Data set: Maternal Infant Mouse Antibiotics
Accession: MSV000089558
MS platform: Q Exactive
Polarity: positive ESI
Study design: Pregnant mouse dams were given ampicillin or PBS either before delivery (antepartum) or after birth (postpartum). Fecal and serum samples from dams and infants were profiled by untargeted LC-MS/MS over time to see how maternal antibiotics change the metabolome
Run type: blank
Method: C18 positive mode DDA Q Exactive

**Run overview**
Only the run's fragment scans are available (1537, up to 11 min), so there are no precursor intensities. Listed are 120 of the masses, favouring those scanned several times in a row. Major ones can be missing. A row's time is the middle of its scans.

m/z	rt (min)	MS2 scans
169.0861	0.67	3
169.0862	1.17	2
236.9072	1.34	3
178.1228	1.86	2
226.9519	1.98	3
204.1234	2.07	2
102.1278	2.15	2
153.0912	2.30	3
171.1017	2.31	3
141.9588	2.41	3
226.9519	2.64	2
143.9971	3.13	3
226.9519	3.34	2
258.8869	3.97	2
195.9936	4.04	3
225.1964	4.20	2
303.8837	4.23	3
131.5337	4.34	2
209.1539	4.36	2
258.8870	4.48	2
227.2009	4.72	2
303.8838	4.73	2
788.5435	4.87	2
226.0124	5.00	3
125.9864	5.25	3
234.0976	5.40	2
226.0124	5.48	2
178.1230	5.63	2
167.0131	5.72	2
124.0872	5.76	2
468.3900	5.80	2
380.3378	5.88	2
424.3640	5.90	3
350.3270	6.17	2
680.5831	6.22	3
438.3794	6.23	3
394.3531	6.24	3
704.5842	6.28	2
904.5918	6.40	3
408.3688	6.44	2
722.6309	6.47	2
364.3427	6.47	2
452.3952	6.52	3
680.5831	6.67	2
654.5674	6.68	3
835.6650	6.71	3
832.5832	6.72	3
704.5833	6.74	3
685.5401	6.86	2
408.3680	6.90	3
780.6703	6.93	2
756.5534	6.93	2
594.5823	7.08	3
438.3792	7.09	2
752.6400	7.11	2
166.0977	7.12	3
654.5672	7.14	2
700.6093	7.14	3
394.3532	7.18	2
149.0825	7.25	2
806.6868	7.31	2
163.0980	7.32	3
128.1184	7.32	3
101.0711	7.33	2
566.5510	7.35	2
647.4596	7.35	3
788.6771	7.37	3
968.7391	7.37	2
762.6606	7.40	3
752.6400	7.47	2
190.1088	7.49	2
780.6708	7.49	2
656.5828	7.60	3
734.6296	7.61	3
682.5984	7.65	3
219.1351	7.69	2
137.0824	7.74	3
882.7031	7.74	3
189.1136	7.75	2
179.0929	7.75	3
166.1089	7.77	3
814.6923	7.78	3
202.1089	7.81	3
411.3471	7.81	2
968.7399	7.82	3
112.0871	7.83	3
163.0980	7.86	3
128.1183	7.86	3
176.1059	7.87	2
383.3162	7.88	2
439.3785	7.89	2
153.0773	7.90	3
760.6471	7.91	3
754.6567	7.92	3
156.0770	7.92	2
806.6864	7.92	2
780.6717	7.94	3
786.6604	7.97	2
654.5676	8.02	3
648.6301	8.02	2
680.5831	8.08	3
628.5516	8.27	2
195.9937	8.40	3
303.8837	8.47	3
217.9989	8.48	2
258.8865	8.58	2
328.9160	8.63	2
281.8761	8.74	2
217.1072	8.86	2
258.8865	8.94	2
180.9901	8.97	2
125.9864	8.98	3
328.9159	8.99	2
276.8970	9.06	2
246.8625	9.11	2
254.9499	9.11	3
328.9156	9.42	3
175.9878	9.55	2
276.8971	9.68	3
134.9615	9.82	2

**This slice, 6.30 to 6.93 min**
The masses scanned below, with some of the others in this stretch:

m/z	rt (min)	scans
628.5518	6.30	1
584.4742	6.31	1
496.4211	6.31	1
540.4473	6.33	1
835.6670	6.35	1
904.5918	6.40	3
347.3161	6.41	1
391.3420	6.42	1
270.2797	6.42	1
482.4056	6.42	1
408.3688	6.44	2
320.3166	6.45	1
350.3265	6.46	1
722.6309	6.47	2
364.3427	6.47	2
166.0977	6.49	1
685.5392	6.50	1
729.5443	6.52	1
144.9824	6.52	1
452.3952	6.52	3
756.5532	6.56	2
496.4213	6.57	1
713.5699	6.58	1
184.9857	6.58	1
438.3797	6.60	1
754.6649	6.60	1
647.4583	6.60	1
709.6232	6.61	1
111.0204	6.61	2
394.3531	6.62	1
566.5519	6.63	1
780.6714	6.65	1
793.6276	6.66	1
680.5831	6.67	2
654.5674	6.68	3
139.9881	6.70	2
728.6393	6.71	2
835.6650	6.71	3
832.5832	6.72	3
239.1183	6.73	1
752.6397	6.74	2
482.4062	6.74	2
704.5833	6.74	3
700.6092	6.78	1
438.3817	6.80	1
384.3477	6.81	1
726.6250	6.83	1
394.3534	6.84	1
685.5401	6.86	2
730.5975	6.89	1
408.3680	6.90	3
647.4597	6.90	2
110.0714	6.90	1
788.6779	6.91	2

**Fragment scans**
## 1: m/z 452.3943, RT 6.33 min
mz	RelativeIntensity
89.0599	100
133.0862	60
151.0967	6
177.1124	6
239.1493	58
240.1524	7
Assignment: [M+NH4]+ of C24H50O6; probably CCCCCCCCCCCCCCOCCOCCOCCOCCOCCO or a near isomer. Estimated probability 0.74. Class: Organooxygen compounds.
Peaks: m/z 151.0967 C6H15O4+; m/z 239.1493 C10H23O6+

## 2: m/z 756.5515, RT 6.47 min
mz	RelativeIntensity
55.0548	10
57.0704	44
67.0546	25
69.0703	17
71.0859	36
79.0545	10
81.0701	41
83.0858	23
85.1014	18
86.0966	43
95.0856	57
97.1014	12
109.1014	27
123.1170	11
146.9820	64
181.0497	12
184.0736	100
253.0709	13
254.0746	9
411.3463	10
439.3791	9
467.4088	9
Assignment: Ion formula probably C40H80NNaO8P+. Estimated probability 0.82. Class: Glycerophospholipids.
Peaks: m/z 55.0548 C4H7+; m/z 57.0704 C4H9+; m/z 67.0546 C5H7+; m/z 69.0703 C5H9+; m/z 71.0859 C5H11+; m/z 79.0545 C6H7+; m/z 81.0701 C6H9+; m/z 83.0858 C6H11+; m/z 85.1014 C6H13+; m/z 86.0966 C5H12N+; m/z 95.0856 C7H11+; m/z 97.1014 C7H13+; m/z 109.1014 C8H13+; m/z 123.1170 C9H15+; m/z 146.9820 C2H5NaO4P+; m/z 181.0497 C9H9O4+; m/z 439.3791 C27H51O4+

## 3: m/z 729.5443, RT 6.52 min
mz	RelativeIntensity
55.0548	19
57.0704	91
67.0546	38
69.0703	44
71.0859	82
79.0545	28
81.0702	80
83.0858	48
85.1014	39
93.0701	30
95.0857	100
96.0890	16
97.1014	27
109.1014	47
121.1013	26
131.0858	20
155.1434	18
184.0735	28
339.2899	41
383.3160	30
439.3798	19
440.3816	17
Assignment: Ion formula probably C43H78KO6+.
Peaks: m/z 55.0548 C4H7+; m/z 57.0704 C4H9+; m/z 67.0546 C5H7+; m/z 69.0703 C5H9+; m/z 71.0859 C5H11+; m/z 79.0545 C6H7+; m/z 81.0702 C6H9+; m/z 83.0858 C6H11+; m/z 85.1014 C6H13+; m/z 93.0701 C7H9+; m/z 95.0857 C7H11+; m/z 97.1014 C7H13+; m/z 109.1014 C8H13+; m/z 121.1013 C9H13+; m/z 131.0858 C10H11+; m/z 155.1434 C10H19O+; m/z 339.2899 C21H39O3+; m/z 383.3160 C23H43O4+; m/z 439.3798 C27H51O4+

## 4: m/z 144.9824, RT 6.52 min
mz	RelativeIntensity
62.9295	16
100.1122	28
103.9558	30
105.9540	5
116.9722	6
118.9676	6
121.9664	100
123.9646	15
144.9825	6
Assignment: Reads as inorganic or metal-containing ion. Estimated probability 0.80.

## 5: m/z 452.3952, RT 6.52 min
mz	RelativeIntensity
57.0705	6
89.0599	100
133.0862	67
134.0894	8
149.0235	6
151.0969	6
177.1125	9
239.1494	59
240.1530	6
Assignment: [M+NH4]+ of C24H50O6; probably CCCCCCCCCCCCCCOCCOCCOCCOCCOCCO or a near isomer. Estimated probability 0.74. Class: Organooxygen compounds.
Peaks: m/z 57.0705 C4H9+; m/z 151.0969 C6H15O4+; m/z 239.1494 C10H23O6+

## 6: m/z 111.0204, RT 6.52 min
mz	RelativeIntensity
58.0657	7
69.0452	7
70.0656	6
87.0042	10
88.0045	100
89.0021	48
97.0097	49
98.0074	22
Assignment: No confident match or formula.

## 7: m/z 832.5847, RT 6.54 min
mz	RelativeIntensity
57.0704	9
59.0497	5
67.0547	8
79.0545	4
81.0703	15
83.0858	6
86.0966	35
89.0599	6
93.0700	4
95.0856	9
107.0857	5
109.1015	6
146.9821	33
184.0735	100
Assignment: Ion formula probably C46H84NNaO8P+. Estimated probability 0.81. Class: Glycerophospholipids.
Peaks: m/z 57.0704 C4H9+; m/z 59.0497 C3H7O+; m/z 67.0547 C5H7+; m/z 79.0545 C6H7+; m/z 81.0703 C6H9+; m/z 83.0858 C6H11+; m/z 86.0966 C5H12N+; m/z 93.0700 C7H9+; m/z 95.0856 C7H11+; m/z 107.0857 C8H11+; m/z 109.1015 C8H13+; m/z 146.9821 C2H5NaO4P+

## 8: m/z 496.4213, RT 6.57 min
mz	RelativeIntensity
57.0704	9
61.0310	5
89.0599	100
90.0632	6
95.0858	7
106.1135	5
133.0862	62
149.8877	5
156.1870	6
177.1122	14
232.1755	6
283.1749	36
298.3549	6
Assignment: Likely formula C26H54O7 ([M+NH4]+, ion C26H58NO7+). Estimated probability 0.89.
Peaks: m/z 57.0704 C4H9+; m/z 95.0858 C7H11+; m/z 283.1749 C12H27O7+

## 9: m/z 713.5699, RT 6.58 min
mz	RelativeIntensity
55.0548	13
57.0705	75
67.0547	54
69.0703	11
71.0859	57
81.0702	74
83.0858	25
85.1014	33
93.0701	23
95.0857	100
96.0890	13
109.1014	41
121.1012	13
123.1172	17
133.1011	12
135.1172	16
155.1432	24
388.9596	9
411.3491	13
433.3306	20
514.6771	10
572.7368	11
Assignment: Ion formula probably C43H78NaO6+.
Peaks: m/z 55.0548 C4H7+; m/z 57.0705 C4H9+; m/z 67.0547 C5H7+; m/z 69.0703 C5H9+; m/z 71.0859 C5H11+; m/z 81.0702 C6H9+; m/z 83.0858 C6H11+; m/z 85.1014 C6H13+; m/z 93.0701 C7H9+; m/z 95.0857 C7H11+; m/z 109.1014 C8H13+; m/z 121.1012 C9H13+; m/z 123.1172 C9H15+; m/z 133.1011 C10H13+; m/z 135.1172 C10H15+; m/z 155.1432 C10H19O+

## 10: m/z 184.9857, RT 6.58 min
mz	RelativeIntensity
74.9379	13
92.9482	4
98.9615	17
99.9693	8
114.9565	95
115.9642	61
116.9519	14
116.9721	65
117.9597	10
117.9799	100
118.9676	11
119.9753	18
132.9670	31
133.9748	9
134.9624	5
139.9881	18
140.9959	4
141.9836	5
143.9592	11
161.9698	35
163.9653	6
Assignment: Reads as inorganic or metal-containing ion. Estimated probability 0.80.

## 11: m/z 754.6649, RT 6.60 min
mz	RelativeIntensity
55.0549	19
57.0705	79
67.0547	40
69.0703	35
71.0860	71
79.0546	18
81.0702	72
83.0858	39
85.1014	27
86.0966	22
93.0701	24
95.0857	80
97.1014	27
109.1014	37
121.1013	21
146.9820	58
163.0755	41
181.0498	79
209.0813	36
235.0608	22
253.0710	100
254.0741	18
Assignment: By mass alone: 121.1013 C9H13+, 109.1014 C8H13+, 97.1014 C7H13+, 95.0857 C7H11+, 93.0701 C7H9+, 86.0966 C5H12N+, 85.1014 C6H13+, 83.0858 C6H11+, 81.0702 C6H9+, 79.0546 C6H7+, 71.0860 C5H11+, 69.0703 C5H9+, 67.0547 C5H7+, 57.0705 C4H9+, 55.0549 C4H7+. Commonly read as 86.0966 (leucine or isoleucine immonium), though other structures fit.

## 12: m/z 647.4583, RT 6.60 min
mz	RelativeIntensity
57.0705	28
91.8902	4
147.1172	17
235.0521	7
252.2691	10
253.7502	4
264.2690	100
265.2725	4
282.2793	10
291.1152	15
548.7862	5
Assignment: By mass alone: 147.1172 C11H15+, 57.0705 C4H9+.

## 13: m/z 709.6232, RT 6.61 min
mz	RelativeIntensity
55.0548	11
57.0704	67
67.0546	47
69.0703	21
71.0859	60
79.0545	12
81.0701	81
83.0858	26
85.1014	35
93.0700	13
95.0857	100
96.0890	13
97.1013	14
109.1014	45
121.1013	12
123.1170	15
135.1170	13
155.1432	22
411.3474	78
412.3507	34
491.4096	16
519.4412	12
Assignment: By mass alone: 155.1432 C10H19O+, 135.1170 C10H15+, 123.1170 C9H15+, 121.1013 C9H13+, 109.1014 C8H13+, 97.1013 C7H13+, 95.0857 C7H11+, 93.0700 C7H9+, 85.1014 C6H13+, 83.0858 C6H11+, 81.0701 C6H9+, 79.0545 C6H7+, 71.0859 C5H11+, 69.0703 C5H9+, 67.0546 C5H7+, 57.0704 C4H9+, 55.0548 C4H7+.

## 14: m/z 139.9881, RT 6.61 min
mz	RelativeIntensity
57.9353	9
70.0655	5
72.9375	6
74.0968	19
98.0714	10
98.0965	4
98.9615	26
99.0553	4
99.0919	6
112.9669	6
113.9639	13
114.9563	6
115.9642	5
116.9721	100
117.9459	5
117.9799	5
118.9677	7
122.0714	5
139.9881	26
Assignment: Reads as inorganic or metal-containing ion. Estimated probability 0.80.

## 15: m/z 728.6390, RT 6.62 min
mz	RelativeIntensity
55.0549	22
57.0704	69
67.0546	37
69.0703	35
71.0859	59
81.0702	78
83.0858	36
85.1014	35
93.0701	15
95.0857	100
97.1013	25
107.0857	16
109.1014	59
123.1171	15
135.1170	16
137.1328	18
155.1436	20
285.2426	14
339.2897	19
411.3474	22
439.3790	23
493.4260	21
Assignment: Tentative formulas, best first: C43H86NO7+, score 0.53. Under C43H86NO7+: assigned product ions: 439.3790 C27H51O4+, 411.3474 C25H47O4+, 339.2897 C21H39O3+, 285.2426 C17H33O3+, 155.1436 C10H19O+, 137.1328 C10H17+, 135.1170 C10H15+, 123.1171 C9H15+, 109.1014 C8H13+, 107.0857 C8H11+, 97.1013 C7H13+, 95.0857 C7H11+, 93.0701 C7H9+, 85.1014 C6H13+, 83.0858 C6H11+, 81.0702 C6H9+, 71.0859 C5H11+, 69.0703 C5H9+, 67.0546 C5H7+, 57.0704 C4H9+, 55.0549 C4H7+.

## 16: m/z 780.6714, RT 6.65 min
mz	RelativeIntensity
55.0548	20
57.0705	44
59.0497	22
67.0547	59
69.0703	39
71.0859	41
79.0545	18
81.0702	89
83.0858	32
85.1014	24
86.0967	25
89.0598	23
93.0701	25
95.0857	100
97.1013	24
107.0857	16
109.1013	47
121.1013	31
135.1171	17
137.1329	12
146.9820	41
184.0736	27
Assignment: Ion formula probably C47H90NO7+. Estimated probability 0.76.
Peaks: m/z 55.0548 C4H7+; m/z 57.0705 C4H9+; m/z 59.0497 C3H7O+; m/z 67.0547 C5H7+; m/z 69.0703 C5H9+; m/z 71.0859 C5H11+; m/z 79.0545 C6H7+; m/z 81.0702 C6H9+; m/z 83.0858 C6H11+; m/z 85.1014 C6H13+; m/z 93.0701 C7H9+; m/z 95.0857 C7H11+; m/z 97.1013 C7H13+; m/z 107.0857 C8H11+; m/z 109.1013 C8H13+; m/z 121.1013 C9H13+; m/z 135.1171 C10H15+; m/z 137.1329 C10H17+

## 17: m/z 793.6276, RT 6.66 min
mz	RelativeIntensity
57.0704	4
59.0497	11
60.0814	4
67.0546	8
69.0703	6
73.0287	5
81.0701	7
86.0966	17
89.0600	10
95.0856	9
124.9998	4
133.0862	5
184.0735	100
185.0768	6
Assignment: By mass alone: 133.0862 C6H13O3+, 95.0856 C7H11+, 89.0600 C4H9O2+, 86.0966 C5H12N+, 81.0701 C6H9+, 73.0287 C3H5O2+, 69.0703 C5H9+, 67.0546 C5H7+, 59.0497 C3H7O+.

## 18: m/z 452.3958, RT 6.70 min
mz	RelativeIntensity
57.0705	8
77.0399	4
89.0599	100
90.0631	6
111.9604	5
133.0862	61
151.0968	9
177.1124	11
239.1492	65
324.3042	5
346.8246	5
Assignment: [M+NH4]+ of C24H50O6; probably CCCCCCCCCCCCCCOCCOCCOCCOCCOCCO or a near isomer. Estimated probability 0.74. Class: Organooxygen compounds.
Peaks: m/z 57.0705 C4H9+; m/z 151.0968 C6H15O4+; m/z 239.1492 C10H23O6+

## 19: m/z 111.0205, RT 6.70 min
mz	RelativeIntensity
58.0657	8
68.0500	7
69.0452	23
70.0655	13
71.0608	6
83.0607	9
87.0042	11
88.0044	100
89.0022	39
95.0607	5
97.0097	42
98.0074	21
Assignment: No confident match or formula.

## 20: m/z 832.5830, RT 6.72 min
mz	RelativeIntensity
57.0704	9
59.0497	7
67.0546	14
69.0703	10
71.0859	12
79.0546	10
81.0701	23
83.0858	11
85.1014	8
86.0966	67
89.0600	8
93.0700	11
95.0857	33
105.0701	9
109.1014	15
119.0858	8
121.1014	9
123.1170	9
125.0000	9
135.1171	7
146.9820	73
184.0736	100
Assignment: Ion formula probably C46H84NNaO8P+. Estimated probability 0.57. Class: Glycerophospholipids.
Peaks: m/z 57.0704 C4H9+; m/z 59.0497 C3H7O+; m/z 67.0546 C5H7+; m/z 69.0703 C5H9+; m/z 71.0859 C5H11+; m/z 79.0546 C6H7+; m/z 81.0701 C6H9+; m/z 83.0858 C6H11+; m/z 85.1014 C6H13+; m/z 86.0966 C5H12N+; m/z 93.0700 C7H9+; m/z 95.0857 C7H11+; m/z 105.0701 C8H9+; m/z 109.1014 C8H13+; m/z 119.0858 C9H11+; m/z 121.1014 C9H13+; m/z 123.1170 C9H15+; m/z 135.1171 C10H15+; m/z 146.9820 C2H5NaO4P+

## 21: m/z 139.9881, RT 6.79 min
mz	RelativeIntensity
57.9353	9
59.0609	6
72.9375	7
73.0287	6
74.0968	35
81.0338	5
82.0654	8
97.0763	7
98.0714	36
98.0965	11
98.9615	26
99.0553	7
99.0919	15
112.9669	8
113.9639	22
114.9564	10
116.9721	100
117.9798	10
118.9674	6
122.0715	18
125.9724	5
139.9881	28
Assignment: Reads as inorganic or metal-containing ion. A better scan would help confirm this. Estimated probability 0.78.

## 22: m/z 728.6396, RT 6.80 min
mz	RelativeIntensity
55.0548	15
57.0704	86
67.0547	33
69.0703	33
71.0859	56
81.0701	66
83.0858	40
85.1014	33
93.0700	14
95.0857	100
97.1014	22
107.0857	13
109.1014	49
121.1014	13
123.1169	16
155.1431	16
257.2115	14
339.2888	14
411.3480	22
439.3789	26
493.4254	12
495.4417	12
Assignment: Ion formula probably C43H86NO7+. This ion alone may not settle the call. Estimated probability 0.54.
Peaks: m/z 55.0548 C4H7+; m/z 57.0704 C4H9+; m/z 67.0547 C5H7+; m/z 69.0703 C5H9+; m/z 71.0859 C5H11+; m/z 81.0701 C6H9+; m/z 83.0858 C6H11+; m/z 85.1014 C6H13+; m/z 93.0700 C7H9+; m/z 95.0857 C7H11+; m/z 97.1014 C7H13+; m/z 107.0857 C8H11+; m/z 109.1014 C8H13+; m/z 121.1014 C9H13+; m/z 123.1169 C9H15+; m/z 155.1431 C10H19O+; m/z 257.2115 C15H29O3+; m/z 411.3480 C25H47O4+; m/z 439.3789 C27H51O4+; m/z 495.4417 C31H59O4+

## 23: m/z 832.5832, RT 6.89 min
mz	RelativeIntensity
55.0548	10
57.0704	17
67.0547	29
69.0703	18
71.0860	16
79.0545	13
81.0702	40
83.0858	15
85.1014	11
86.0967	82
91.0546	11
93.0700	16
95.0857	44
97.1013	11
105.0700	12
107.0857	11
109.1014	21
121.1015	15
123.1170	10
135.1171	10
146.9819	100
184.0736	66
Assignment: Likely formula C46H84NO8P ([M+Na]+, ion C46H84NNaO8P+). Estimated probability 0.81. Class: Glycerophospholipids.
Peaks: m/z 55.0548 C4H7+; m/z 57.0704 C4H9+; m/z 67.0547 C5H7+; m/z 69.0703 C5H9+; m/z 71.0860 C5H11+; m/z 79.0545 C6H7+; m/z 81.0702 C6H9+; m/z 83.0858 C6H11+; m/z 85.1014 C6H13+; m/z 86.0967 C5H12N+; m/z 91.0546 C7H7+; m/z 93.0700 C7H9+; m/z 95.0857 C7H11+; m/z 97.1013 C7H13+; m/z 105.0700 C8H9+; m/z 107.0857 C8H11+; m/z 109.1014 C8H13+; m/z 121.1015 C9H13+; m/z 123.1170 C9H15+; m/z 135.1171 C10H15+; m/z 146.9819 C2H5NaO4P+

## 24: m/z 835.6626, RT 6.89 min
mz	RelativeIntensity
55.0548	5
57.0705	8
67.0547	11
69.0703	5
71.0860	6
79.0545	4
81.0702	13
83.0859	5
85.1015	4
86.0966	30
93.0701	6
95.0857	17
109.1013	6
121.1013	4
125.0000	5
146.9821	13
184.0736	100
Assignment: By mass alone: 109.1013 C8H13+, 95.0857 C7H11+, 93.0701 C7H9+, 86.0966 C5H12N+, 83.0859 C6H11+, 81.0702 C6H9+, 71.0860 C5H11+, 69.0703 C5H9+, 67.0547 C5H7+, 57.0705 C4H9+.

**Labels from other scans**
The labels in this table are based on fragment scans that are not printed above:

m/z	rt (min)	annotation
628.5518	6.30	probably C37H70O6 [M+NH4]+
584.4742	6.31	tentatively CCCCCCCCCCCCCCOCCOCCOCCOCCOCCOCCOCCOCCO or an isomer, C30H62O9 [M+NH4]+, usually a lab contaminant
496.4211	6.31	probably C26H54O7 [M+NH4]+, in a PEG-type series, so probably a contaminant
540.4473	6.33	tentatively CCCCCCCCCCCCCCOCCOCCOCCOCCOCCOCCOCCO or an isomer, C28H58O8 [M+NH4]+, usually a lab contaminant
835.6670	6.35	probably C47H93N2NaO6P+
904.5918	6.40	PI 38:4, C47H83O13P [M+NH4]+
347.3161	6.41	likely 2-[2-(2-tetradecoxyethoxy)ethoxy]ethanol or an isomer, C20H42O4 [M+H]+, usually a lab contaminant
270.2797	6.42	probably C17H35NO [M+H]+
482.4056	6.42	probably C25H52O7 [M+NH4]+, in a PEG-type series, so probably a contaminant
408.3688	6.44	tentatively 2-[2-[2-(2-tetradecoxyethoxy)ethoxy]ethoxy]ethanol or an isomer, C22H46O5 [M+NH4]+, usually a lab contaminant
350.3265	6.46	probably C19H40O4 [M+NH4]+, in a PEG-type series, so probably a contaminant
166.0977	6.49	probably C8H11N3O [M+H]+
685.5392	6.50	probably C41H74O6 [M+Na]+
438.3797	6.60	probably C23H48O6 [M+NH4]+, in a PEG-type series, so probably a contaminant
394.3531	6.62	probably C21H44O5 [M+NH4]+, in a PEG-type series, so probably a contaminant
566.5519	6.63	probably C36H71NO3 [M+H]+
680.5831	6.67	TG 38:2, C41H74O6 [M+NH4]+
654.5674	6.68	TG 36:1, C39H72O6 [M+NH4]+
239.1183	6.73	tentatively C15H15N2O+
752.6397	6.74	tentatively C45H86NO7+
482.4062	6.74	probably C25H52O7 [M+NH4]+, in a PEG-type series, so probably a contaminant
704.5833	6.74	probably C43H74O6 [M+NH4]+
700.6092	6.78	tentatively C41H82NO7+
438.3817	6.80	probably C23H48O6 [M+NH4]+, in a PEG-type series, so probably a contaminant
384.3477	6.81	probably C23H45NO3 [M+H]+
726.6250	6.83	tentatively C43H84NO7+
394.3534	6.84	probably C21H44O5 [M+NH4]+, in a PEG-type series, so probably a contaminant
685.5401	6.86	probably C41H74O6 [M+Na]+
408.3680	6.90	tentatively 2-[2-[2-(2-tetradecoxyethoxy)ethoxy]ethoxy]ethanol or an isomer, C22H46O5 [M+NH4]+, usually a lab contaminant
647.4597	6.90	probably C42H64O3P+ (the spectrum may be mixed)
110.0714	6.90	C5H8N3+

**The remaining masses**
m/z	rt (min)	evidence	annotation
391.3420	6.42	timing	probably [M+H]+ of the molecule that gives 408.3688 (C22H46O5), usually a lab contaminant
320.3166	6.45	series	probably a PEG-type polymer or detergent, one of a series with steps of C2H4O
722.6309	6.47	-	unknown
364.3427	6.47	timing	probably [M+NH4]+ of the molecule that gives 347.3161 (likely 2-[2-(2-tetradecoxyethoxy)ethoxy]ethanol or an isomer), usually a lab contaminant
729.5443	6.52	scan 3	tentatively C43H78KO6+
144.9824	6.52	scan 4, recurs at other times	probably an inorganic or metal-containing ion (perhaps background, or a peak's tail)
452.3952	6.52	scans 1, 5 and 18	likely CCCCCCCCCCCCCCOCCOCCOCCOCCOCCO or an isomer, C24H50O6 [M+NH4]+, usually a lab contaminant
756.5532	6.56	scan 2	tentatively C40H80NNaO8P+
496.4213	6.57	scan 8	probably C26H54O7 [M+NH4]+, in a PEG-type series, so probably a contaminant
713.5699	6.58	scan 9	tentatively C43H78NaO6+
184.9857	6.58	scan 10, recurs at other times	probably an inorganic or metal-containing ion (perhaps background, or a peak's tail)
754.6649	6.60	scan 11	unknown
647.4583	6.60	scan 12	unknown
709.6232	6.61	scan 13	unknown
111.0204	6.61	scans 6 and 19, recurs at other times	unknown (perhaps background, or a peak's tail)
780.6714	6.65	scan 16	tentatively C47H90NO7+
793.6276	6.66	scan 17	unknown
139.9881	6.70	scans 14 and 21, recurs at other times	probably an inorganic or metal-containing ion (perhaps background, or a peak's tail)
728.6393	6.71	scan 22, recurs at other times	tentatively C43H86NO7+ (perhaps background, or a peak's tail)
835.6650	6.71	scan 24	unknown
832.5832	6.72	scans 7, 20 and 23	probably C46H84NO8P [M+Na]+
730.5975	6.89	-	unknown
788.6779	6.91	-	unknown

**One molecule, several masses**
- At 6.41 min, 2 masses probably come from one molecule, likely 2-[2-(2-tetradecoxyethoxy)ethoxy]ethanol or an isomer (C20H42O4), usually a lab contaminant: 347.3161 [M+H]+ and 364.3427 [M+NH4]+.
- At 6.44 min, 2 masses probably come from one molecule, tentatively 2-[2-[2-(2-tetradecoxyethoxy)ethoxy]ethoxy]ethanol or an isomer (C22H46O5), usually a lab contaminant: 408.3688 [M+NH4]+ and 391.3420 [M+H]+.